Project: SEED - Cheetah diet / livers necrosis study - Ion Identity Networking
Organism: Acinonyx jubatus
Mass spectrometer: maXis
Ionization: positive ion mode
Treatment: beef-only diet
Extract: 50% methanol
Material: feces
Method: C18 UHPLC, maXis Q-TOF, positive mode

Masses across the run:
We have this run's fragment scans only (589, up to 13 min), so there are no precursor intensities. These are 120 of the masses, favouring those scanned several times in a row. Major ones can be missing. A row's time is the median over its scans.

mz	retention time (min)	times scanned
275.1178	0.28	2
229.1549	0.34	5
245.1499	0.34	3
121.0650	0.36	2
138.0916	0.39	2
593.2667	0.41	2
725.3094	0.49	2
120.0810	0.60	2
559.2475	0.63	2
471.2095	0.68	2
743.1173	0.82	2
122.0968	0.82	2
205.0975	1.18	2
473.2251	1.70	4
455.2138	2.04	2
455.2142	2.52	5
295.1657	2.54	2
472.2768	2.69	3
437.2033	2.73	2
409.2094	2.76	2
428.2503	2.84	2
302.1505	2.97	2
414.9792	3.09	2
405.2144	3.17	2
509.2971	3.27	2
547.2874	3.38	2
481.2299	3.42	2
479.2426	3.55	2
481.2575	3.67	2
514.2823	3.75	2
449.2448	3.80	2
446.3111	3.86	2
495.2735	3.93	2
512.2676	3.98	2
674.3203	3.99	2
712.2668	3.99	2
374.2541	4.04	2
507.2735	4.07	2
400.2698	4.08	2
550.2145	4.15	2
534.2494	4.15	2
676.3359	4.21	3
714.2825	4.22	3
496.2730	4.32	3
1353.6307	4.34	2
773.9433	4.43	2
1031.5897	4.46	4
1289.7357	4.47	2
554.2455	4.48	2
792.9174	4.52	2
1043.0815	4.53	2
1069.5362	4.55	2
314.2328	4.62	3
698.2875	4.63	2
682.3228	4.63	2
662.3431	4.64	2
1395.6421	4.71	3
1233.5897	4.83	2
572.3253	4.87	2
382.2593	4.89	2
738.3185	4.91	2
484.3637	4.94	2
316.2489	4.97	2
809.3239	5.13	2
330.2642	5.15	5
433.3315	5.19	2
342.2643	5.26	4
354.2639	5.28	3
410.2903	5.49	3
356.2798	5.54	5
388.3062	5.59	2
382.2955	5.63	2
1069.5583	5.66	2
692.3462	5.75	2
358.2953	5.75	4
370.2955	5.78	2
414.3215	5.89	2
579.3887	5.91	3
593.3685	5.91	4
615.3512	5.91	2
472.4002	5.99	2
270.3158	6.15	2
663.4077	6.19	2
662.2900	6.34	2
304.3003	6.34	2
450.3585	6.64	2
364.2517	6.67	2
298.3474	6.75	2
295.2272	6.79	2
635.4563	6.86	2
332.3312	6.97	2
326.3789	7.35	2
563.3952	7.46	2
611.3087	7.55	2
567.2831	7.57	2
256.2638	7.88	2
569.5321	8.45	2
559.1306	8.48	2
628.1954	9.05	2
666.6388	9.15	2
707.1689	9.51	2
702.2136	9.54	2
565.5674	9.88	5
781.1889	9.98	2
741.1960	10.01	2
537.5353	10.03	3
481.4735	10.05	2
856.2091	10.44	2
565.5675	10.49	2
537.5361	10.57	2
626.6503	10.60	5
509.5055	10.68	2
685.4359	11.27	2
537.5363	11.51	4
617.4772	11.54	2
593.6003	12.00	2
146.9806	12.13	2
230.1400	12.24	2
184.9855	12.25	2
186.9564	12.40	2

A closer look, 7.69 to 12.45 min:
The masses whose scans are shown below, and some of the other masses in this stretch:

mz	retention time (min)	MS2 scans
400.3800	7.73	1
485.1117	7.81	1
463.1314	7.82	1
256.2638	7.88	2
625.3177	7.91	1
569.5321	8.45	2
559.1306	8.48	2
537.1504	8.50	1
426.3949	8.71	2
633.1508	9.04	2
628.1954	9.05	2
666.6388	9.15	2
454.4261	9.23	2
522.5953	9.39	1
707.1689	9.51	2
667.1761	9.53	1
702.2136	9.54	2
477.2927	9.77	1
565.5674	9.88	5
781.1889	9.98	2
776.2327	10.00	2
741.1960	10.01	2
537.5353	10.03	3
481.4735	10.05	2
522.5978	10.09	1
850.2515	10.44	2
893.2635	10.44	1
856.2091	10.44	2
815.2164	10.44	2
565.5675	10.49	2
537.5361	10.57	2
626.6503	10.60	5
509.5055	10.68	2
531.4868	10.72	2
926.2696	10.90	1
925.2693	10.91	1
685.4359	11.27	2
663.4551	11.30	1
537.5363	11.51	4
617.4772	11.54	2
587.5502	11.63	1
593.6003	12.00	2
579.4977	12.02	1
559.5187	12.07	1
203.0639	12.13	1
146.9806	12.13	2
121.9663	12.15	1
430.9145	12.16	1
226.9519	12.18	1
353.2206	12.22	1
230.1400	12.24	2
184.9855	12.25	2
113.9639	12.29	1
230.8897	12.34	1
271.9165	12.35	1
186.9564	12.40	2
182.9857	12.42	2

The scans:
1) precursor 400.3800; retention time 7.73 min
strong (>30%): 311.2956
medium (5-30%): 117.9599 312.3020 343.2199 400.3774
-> Ion formula C24H50NO3+; adduct and structure open. Estimated probability 0.99.
Fragment ions: m/z 400.3774 precursor; m/z 311.2956 C20H39O2+ loss of C4H11NO
Candidates for C24H50NO3 [M]+, with the chance of each: 2-hydroxyethyl-dimethyl-(2-octadecanoyloxyethyl)azanium, CCCCCCCCCCCCCCCCCC(=O)OCC[N+](C)(C)CCO: 0.40; not listed: 0.60

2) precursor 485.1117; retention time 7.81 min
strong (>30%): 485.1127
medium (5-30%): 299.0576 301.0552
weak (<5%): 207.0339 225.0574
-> Reads as siloxane background ion. This scan alone may not settle the call. Estimated probability 0.93.

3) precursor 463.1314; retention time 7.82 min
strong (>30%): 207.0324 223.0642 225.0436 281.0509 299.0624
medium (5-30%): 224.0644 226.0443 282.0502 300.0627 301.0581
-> No confident formula. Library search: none.

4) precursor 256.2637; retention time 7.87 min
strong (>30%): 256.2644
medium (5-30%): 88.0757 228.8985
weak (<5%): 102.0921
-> C16H34NO+; most likely C16H33NO as [M+H]+. No structure assigned. Estimated probability 0.94.
Fragment ions: m/z 256.2644 precursor; m/z 102.0921 C5H12NO+ loss of C11H22; m/z 88.0757 C4H10NO+ loss of C12H24
Candidates for C16H33NO [M+H]+, with the chance of each: Palmitamide, CCCCCCCCCCCCCCCC(N)=O: 0.25; 4-Dodecylmorpholine, CCCCCCCCCCCCN1CCOCC1: 0.09; not listed: 0.66

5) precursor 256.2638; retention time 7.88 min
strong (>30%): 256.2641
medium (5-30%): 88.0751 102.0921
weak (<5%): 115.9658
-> C16H34NO+; most likely C16H33NO as [M+H]+. No structure assigned. Estimated probability 0.71.
Fragment ions: m/z 256.2641 precursor; m/z 102.0921 C5H12NO+ loss of C11H22; m/z 88.0751 C4H10NO+ loss of C12H24
Candidates for C16H33NO [M+H]+, with the chance of each: N-(12-methyltridecyl)acetamide, CC(=O)NCCCCCCCCCCCC(C)C: 0.12; N-tetradecylacetamide, CCCCCCCCCCCCCCNC(C)=O: 0.09; Palmitamide, CCCCCCCCCCCCCCCC(N)=O: 0.07; N-methylpentadecanamide, CCCCCCCCCCCCCCC(=O)NC: 0.04; not listed: 0.68

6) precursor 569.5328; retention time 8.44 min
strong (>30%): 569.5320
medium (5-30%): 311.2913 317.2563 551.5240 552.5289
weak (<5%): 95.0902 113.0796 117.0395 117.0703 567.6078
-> Reads as inorganic or metal-containing ion. This scan alone may not settle the call. Estimated probability 0.78.

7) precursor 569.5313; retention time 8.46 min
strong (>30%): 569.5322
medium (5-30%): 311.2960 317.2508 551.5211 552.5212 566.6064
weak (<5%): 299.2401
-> Reads as inorganic or metal-containing ion. This scan alone may not settle the call. Estimated probability 0.76.

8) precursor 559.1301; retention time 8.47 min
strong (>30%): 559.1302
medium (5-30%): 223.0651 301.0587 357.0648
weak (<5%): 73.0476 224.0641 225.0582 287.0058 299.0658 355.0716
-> Reads as siloxane background ion. This scan alone may not settle the call. Estimated probability 0.86.

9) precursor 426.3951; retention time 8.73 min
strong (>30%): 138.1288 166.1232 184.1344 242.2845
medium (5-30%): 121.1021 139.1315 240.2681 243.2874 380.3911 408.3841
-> C26H52NO3+; most likely C26H51NO3 as [M+H]+. No structure assigned. Estimated probability 0.99. Likely class: Fatty Acyls.
Fragment ions: m/z 408.3841 C26H50NO2+ loss of H2O; m/z 380.3911 C25H50NO+ loss of CH2O2; m/z 242.2845 C16H36N+ loss of C10H16O3; m/z 240.2681 C16H34N+ loss of C10H18O3; m/z 184.1344 C10H18NO2+; m/z 166.1232 C10H16NO+; m/z 138.1288 C9H16N+; m/z 121.1021 C9H13+
Candidates for C26H51NO3 [M+H]+, with the chance of each: CCCCCCCCCCCCCCCCNC(=O)CCCCCCCCC(=O)O (in silico): 0.18; not listed: 0.82

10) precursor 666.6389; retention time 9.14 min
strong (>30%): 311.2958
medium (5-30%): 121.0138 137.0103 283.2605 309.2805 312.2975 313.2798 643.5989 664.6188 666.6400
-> Ranked ion formulas (unconfirmed): C42H84NO4+, score 0.70. Under C42H84NO4+: assigned ions: 311.2958 C20H39O2+, 309.2805 C20H37O2+. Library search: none.

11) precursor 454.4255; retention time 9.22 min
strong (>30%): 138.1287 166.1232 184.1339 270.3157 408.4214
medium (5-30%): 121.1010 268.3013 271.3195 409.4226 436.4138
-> [M+H]+ of C28H55NO3; a weak lead is 10-(octadecylamino)-10-oxodecanoic acid, CCCCCCCCCCCCCCCCCCNC(=O)CCCCCCCCC(=O)O or something close to it. Estimated probability 0.69. Likely class: Fatty Acyls.
Fragment ions: m/z 436.4138 C28H54NO2+ loss of H2O; m/z 408.4214 C27H54NO+ loss of CH2O2; m/z 270.3157 C18H40N+ loss of C10H16O3; m/z 268.3013 C18H38N+ loss of C10H18O3; m/z 184.1339 C10H18NO2+; m/z 166.1232 C10H16NO+; m/z 138.1287 C9H16N+; m/z 121.1010 C9H13+

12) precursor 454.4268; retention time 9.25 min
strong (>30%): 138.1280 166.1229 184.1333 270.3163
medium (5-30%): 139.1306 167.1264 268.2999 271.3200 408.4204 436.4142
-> [M+H]+ of C28H55NO3; a weak lead is 10-(octadecylamino)-10-oxodecanoic acid, CCCCCCCCCCCCCCCCCCNC(=O)CCCCCCCCC(=O)O or something close to it. Estimated probability 0.69. Likely class: Fatty Acyls.
Fragment ions: m/z 436.4142 C28H54NO2+ loss of H2O; m/z 408.4204 C27H54NO+ loss of CH2O2; m/z 270.3163 C18H40N+ loss of C10H16O3; m/z 268.2999 C18H38N+ loss of C10H18O3; m/z 184.1333 C10H18NO2+; m/z 166.1229 C10H16NO+; m/z 138.1280 C9H16N+

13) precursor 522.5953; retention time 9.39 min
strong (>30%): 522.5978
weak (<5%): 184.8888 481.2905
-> Ion formula probably C36H76N+. This scan alone may not settle the call.

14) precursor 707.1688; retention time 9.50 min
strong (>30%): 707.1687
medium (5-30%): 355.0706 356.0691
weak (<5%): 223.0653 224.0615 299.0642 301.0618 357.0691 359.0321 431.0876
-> Reads as siloxane background ion. This scan alone may not settle the call. Estimated probability 0.93.

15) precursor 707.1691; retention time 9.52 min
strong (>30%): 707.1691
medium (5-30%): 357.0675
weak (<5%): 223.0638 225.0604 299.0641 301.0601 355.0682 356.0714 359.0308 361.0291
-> Reads as siloxane background ion. This scan alone may not settle the call. Estimated probability 0.93.

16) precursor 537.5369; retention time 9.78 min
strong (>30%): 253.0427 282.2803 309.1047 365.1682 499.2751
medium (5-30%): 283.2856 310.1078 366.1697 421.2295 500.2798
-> Ion formula C34H69N2O2+; adduct and structure open. Much of the strong signal is not assigned to this ion.

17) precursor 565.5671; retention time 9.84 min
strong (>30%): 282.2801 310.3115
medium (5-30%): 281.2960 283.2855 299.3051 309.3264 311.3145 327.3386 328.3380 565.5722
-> Likely N-[2-(hexadecanoylamino)ethyl]octadecanamide, CCCCCCCCCCCCCCCCCC(=O)NCCNC(=O)CCCCCCCCCCCCCCC or a close isomer (C36H72N2O2, [M+H]+). Estimated probability 0.73. Likely class: Fatty Acyls.
Fragment ions: m/z 565.5722 precursor; m/z 327.3386 C20H43N2O+; m/z 310.3115 C20H40NO+; m/z 309.3264 C20H41N2+; m/z 299.3051 C18H39N2O+; m/z 282.2801 C18H36NO+; m/z 281.2960 C18H37N2+

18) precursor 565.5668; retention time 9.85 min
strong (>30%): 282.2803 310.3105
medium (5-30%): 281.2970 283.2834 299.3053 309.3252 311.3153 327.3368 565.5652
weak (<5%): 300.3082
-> Likely N-[2-(hexadecanoylamino)ethyl]octadecanamide, CCCCCCCCCCCCCCCCCC(=O)NCCNC(=O)CCCCCCCCCCCCCCC or a close isomer (C36H72N2O2, [M+H]+). Estimated probability 0.73. Likely class: Fatty Acyls.
Fragment ions: m/z 565.5652 precursor; m/z 327.3368 C20H43N2O+; m/z 310.3105 C20H40NO+; m/z 299.3053 C18H39N2O+; m/z 282.2803 C18H36NO+; m/z 281.2970 C18H37N2+

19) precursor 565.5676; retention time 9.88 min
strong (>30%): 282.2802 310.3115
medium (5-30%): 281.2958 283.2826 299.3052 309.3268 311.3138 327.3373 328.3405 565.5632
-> Likely N-[2-(hexadecanoylamino)ethyl]octadecanamide, CCCCCCCCCCCCCCCCCC(=O)NCCNC(=O)CCCCCCCCCCCCCCC or a close isomer (C36H72N2O2, [M+H]+). Estimated probability 0.73. Likely class: Fatty Acyls.
Fragment ions: m/z 565.5632 precursor; m/z 327.3373 C20H43N2O+; m/z 310.3115 C20H40NO+; m/z 309.3268 C20H41N2+; m/z 299.3052 C18H39N2O+; m/z 282.2802 C18H36NO+; m/z 281.2958 C18H37N2+

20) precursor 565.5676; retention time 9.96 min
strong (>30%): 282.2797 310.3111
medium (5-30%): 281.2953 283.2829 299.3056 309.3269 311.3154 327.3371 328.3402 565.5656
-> Likely N-[2-(hexadecanoylamino)ethyl]octadecanamide, CCCCCCCCCCCCCCCCCC(=O)NCCNC(=O)CCCCCCCCCCCCCCC or a close isomer (C36H72N2O2, [M+H]+). Estimated probability 0.73. Likely class: Fatty Acyls.
Fragment ions: m/z 565.5656 precursor; m/z 327.3371 C20H43N2O+; m/z 310.3111 C20H40NO+; m/z 309.3269 C20H41N2+; m/z 299.3056 C18H39N2O+; m/z 282.2797 C18H36NO+; m/z 281.2953 C18H37N2+

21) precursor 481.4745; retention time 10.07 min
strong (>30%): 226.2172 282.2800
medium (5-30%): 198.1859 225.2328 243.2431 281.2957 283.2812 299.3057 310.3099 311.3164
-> C30H61N2O2+; most likely C30H60N2O2 as [M+H]+. No structure assigned. Estimated probability 0.97.
Fragment ions: m/z 310.3099 C20H40NO+ loss of C10H21NO; m/z 299.3057 C18H39N2O+ loss of C12H22O; m/z 282.2800 C18H36NO+ loss of C12H25NO; m/z 281.2957 C18H37N2+; m/z 243.2431 C14H31N2O+; m/z 226.2172 C14H28NO+; m/z 225.2328 C14H29N2+; m/z 198.1859 C12H24NO+
Candidates for C30H60N2O2 [M+H]+, with the chance of each: CCCCCCCCCCCCCCCC(=O)NCCNC(=O)CCCCCCCCCCC (in silico): 0.18; not listed: 0.82

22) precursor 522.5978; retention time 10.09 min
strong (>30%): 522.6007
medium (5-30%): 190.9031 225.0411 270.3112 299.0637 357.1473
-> Ion formula probably C36H76N+.

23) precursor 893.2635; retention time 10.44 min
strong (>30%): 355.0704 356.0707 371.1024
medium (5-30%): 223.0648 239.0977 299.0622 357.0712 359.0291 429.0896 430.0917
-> Reads as siloxane background ion. Estimated probability 0.95.

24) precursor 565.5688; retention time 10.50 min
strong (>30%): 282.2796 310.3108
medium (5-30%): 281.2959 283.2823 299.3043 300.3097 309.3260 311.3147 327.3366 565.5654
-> Likely N-[2-(hexadecanoylamino)ethyl]octadecanamide, CCCCCCCCCCCCCCCCCC(=O)NCCNC(=O)CCCCCCCCCCCCCCC or a close isomer (C36H72N2O2, [M+H]+). Estimated probability 0.73. Likely class: Fatty Acyls.
Fragment ions: m/z 565.5654 precursor; m/z 327.3366 C20H43N2O+; m/z 310.3108 C20H40NO+; m/z 309.3260 C20H41N2+; m/z 282.2796 C18H36NO+; m/z 281.2959 C18H37N2+

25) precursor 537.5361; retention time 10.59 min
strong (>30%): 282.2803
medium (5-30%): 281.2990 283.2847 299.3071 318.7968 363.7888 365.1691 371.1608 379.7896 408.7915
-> [M+H]+ of C34H68N2O2; a weak lead is N-[2-(hexadecanoylamino)ethyl]hexadecanamide, CCCCCCCCCCCCCCCC(=O)NCCNC(=O)CCCCCCCCCCCCCCC or something close to it. Estimated probability 0.63. Likely class: Fatty Acyls.
Fragment ions: m/z 299.3071 C18H39N2O+; m/z 282.2803 C18H36NO+

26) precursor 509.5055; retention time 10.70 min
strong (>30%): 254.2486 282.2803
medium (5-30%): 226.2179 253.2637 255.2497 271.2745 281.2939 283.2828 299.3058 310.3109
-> [M+H]+ of C32H64N2O2; a weak lead is N-[2-(tetradecanoylamino)ethyl]hexadecanamide, CCCCCCCCCCCCCCCC(=O)NCCNC(=O)CCCCCCCCCCCCC or something close to it. Estimated probability 0.50. Likely class: Fatty Acyls.
Fragment ions: m/z 310.3109 C20H40NO+ loss of C12H25NO; m/z 299.3058 C18H39N2O+; m/z 282.2803 C18H36NO+; m/z 271.2745 C16H35N2O+; m/z 254.2486 C16H32NO+; m/z 253.2637 C16H33N2+; m/z 226.2179 C14H28NO+

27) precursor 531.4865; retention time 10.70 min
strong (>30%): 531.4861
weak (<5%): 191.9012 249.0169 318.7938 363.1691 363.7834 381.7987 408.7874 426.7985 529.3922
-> Elutes with scan 26, and together they fit one molecule, C32H64N2O2, as [M+H]+ there and [M+Na]+ here. The ion is then C32H64N2NaO2+.

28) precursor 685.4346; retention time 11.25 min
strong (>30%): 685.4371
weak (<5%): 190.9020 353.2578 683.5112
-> Ion formula probably C42H63NaO4P+. This ion alone may not settle the call.

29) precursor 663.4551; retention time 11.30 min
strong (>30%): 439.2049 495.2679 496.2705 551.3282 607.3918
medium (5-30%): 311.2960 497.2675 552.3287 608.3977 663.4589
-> Neutral formula C42H63O4P ([M+H]+); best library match Tris(2,4-di-tert-butylphenyl)phosphate, SMILES CC(C)(C)c1ccc(OP(=O)(Oc2ccc(C(C)(C)C)cc2C(C)(C)C)Oc2ccc(C(C)(C)C)cc2C(C)(C)C)c(C(C)(C)C)c1. Class: Organic acids and derivatives > Organic phosphoric acids and derivatives.
Fragment ions: m/z 663.4589 precursor; m/z 607.3918 C38H56O4P+ loss of C4H8; m/z 551.3282 C34H48O4P+ loss of C8H16; m/z 495.2679 C30H40O4P+ loss of C12H24; m/z 439.2049 C26H32O4P+

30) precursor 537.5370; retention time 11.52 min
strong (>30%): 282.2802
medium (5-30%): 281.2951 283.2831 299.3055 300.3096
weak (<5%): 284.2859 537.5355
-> [M+H]+ of C34H68N2O2; a weak lead is N-[2-(hexadecanoylamino)ethyl]hexadecanamide, CCCCCCCCCCCCCCCC(=O)NCCNC(=O)CCCCCCCCCCCCCCC or something close to it. Estimated probability 0.68. Likely class: Fatty Acyls.
Fragment ions: m/z 537.5355 precursor; m/z 299.3055 C18H39N2O+; m/z 282.2802 C18H36NO+; m/z 281.2951 C18H37N2+

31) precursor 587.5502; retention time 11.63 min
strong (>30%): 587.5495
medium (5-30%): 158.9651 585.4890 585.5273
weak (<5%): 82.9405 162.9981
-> Reads as inorganic or metal-containing ion. This scan alone may not settle the call. Estimated probability 0.78.

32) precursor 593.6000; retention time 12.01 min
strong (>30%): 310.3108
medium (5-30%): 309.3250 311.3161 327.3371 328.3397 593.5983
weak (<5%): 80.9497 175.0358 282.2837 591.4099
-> Ranked ion formulas (unconfirmed): C38H77N2O2+, score 0.45. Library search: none.

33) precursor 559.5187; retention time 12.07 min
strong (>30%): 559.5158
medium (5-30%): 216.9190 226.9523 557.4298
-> Reads as inorganic or metal-containing ion. This scan alone may not settle the call. Estimated probability 0.77.

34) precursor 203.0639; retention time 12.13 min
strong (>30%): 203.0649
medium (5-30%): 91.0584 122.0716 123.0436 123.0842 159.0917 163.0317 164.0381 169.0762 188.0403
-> Ion formula C11H11N2S+; adduct and structure open. This scan alone may not settle the call.

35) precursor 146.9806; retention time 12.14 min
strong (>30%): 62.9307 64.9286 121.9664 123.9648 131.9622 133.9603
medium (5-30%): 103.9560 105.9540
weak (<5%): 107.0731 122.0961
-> Reads as inorganic or metal-containing ion. Estimated probability 0.80.

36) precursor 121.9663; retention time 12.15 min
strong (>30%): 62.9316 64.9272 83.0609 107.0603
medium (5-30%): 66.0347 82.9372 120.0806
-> Reads as inorganic or metal-containing ion. This scan alone may not settle the call. Estimated probability 0.77.

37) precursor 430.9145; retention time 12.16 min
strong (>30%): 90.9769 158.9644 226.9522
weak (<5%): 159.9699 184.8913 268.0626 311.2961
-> Reads as salt cluster ion. Estimated probability 0.84.

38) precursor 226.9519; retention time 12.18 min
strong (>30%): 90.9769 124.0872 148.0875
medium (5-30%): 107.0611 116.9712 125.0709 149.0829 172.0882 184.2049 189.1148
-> Reads as salt cluster ion. This scan alone may not settle the call. Estimated probability 0.78.

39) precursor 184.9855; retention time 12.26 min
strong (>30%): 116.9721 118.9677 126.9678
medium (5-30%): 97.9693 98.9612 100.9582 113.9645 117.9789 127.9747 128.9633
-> Reads as inorganic or metal-containing ion. Estimated probability 0.80.

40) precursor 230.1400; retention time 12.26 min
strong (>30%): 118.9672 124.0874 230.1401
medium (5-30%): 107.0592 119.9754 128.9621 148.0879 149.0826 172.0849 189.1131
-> Ion formula probably C12H16N5+.

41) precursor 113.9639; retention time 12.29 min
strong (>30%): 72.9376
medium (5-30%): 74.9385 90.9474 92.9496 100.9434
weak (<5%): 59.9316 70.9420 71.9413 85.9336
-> Reads as inorganic or metal-containing ion. Estimated probability 0.80.

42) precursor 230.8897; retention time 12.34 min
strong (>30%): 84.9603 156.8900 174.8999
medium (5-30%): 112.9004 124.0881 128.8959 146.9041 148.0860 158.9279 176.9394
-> Reads as inorganic or metal-containing ion. Estimated probability 0.80.

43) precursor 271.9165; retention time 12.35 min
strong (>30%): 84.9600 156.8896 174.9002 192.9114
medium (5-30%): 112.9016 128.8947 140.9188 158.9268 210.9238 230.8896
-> Reads as inorganic or metal-containing ion. Estimated probability 0.80.

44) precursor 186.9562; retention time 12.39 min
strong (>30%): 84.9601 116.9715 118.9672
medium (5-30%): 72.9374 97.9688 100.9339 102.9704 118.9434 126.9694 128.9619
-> Reads as inorganic or metal-containing ion. Estimated probability 0.80.

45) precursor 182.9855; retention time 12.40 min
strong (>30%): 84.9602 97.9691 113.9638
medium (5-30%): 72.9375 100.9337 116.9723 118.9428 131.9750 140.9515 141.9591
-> Reads as inorganic or metal-containing ion. Estimated probability 0.80.

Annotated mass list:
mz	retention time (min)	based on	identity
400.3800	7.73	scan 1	C24H50NO3+
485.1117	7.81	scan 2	probably a siloxane background ion
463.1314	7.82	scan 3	unknown
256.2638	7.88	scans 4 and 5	probably C16H33NO [M+H]+
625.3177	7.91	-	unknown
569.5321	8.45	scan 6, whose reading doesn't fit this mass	unknown
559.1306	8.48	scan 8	probably a siloxane background ion
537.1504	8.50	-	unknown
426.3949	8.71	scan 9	probably C26H51NO3 [M+H]+
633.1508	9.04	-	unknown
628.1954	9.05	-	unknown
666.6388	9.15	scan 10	unknown
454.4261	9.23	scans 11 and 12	tentatively 10-(octadecylamino)-10-oxodecanoic acid or an isomer, C28H55NO3 [M+H]+, usually a lab contaminant
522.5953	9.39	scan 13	tentatively C36H76N+
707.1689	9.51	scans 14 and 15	probably a siloxane background ion
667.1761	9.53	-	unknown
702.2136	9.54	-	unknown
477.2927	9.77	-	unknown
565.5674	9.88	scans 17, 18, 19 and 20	likely N-[2-(hexadecanoylamino)ethyl]octadecanamide or an isomer, C36H72N2O2 [M+H]+, usually a lab contaminant
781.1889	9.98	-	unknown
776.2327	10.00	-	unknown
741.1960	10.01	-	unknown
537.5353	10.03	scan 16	probably C34H69N2O2+ (the spectrum may be mixed)
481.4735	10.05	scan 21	probably C30H60N2O2 [M+H]+
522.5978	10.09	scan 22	tentatively C36H76N+
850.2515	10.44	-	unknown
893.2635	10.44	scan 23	probably a siloxane background ion
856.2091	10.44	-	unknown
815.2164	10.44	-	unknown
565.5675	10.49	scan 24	likely N-[2-(hexadecanoylamino)ethyl]octadecanamide or an isomer, C36H72N2O2 [M+H]+, usually a lab contaminant
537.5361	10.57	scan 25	tentatively N-[2-(hexadecanoylamino)ethyl]hexadecanamide or an isomer, C34H68N2O2 [M+H]+, usually a lab contaminant
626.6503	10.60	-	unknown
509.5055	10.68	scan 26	tentatively N-[2-(tetradecanoylamino)ethyl]hexadecanamide or an isomer, C32H64N2O2 [M+H]+, usually a lab contaminant
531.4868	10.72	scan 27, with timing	probably [M+Na]+ of the molecule that gives 509.5055 (C32H64N2O2), usually a lab contaminant
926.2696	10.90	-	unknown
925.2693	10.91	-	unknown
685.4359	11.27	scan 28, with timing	probably [M+Na]+ of the molecule that gives 663.4551 (putatively Tris(2,4-di-tert-butylphenyl)phosphate), usually a lab contaminant
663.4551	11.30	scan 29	putatively Tris(2,4-di-tert-butylphenyl)phosphate, C42H63O4P [M+H]+, usually a lab contaminant
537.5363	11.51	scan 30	tentatively N-[2-(hexadecanoylamino)ethyl]hexadecanamide or an isomer, C34H68N2O2 [M+H]+, usually a lab contaminant
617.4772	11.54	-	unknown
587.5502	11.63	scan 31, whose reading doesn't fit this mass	unknown
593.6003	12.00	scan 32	unknown
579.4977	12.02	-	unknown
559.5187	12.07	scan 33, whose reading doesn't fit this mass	unknown
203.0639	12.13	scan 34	probably C11H11N2S+
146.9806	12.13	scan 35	probably an inorganic or metal-containing ion
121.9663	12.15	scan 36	probably an inorganic or metal-containing ion
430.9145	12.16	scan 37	probably a salt cluster ion
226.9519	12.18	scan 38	probably a salt cluster ion
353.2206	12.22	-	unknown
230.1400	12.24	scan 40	tentatively C12H16N5+
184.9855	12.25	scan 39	probably an inorganic or metal-containing ion
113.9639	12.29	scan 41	probably an inorganic or metal-containing ion
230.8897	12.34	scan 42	probably an inorganic or metal-containing ion
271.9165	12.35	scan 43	probably an inorganic or metal-containing ion
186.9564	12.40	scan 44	probably an inorganic or metal-containing ion
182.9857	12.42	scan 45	probably an inorganic or metal-containing ion

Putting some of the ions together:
- At 10.68 min, 2 masses probably come from one molecule, tentatively N-[2-(tetradecanoylamino)ethyl]hexadecanamide or an isomer (C32H64N2O2), usually a lab contaminant: 509.5055 [M+H]+ and 531.4868 [M+Na]+.
- At 11.30 min, 2 masses probably come from one molecule, putatively Tris(2,4-di-tert-butylphenyl)phosphate (C42H63O4P), usually a lab contaminant: 663.4551 [M+H]+ and 685.4359 [M+Na]+.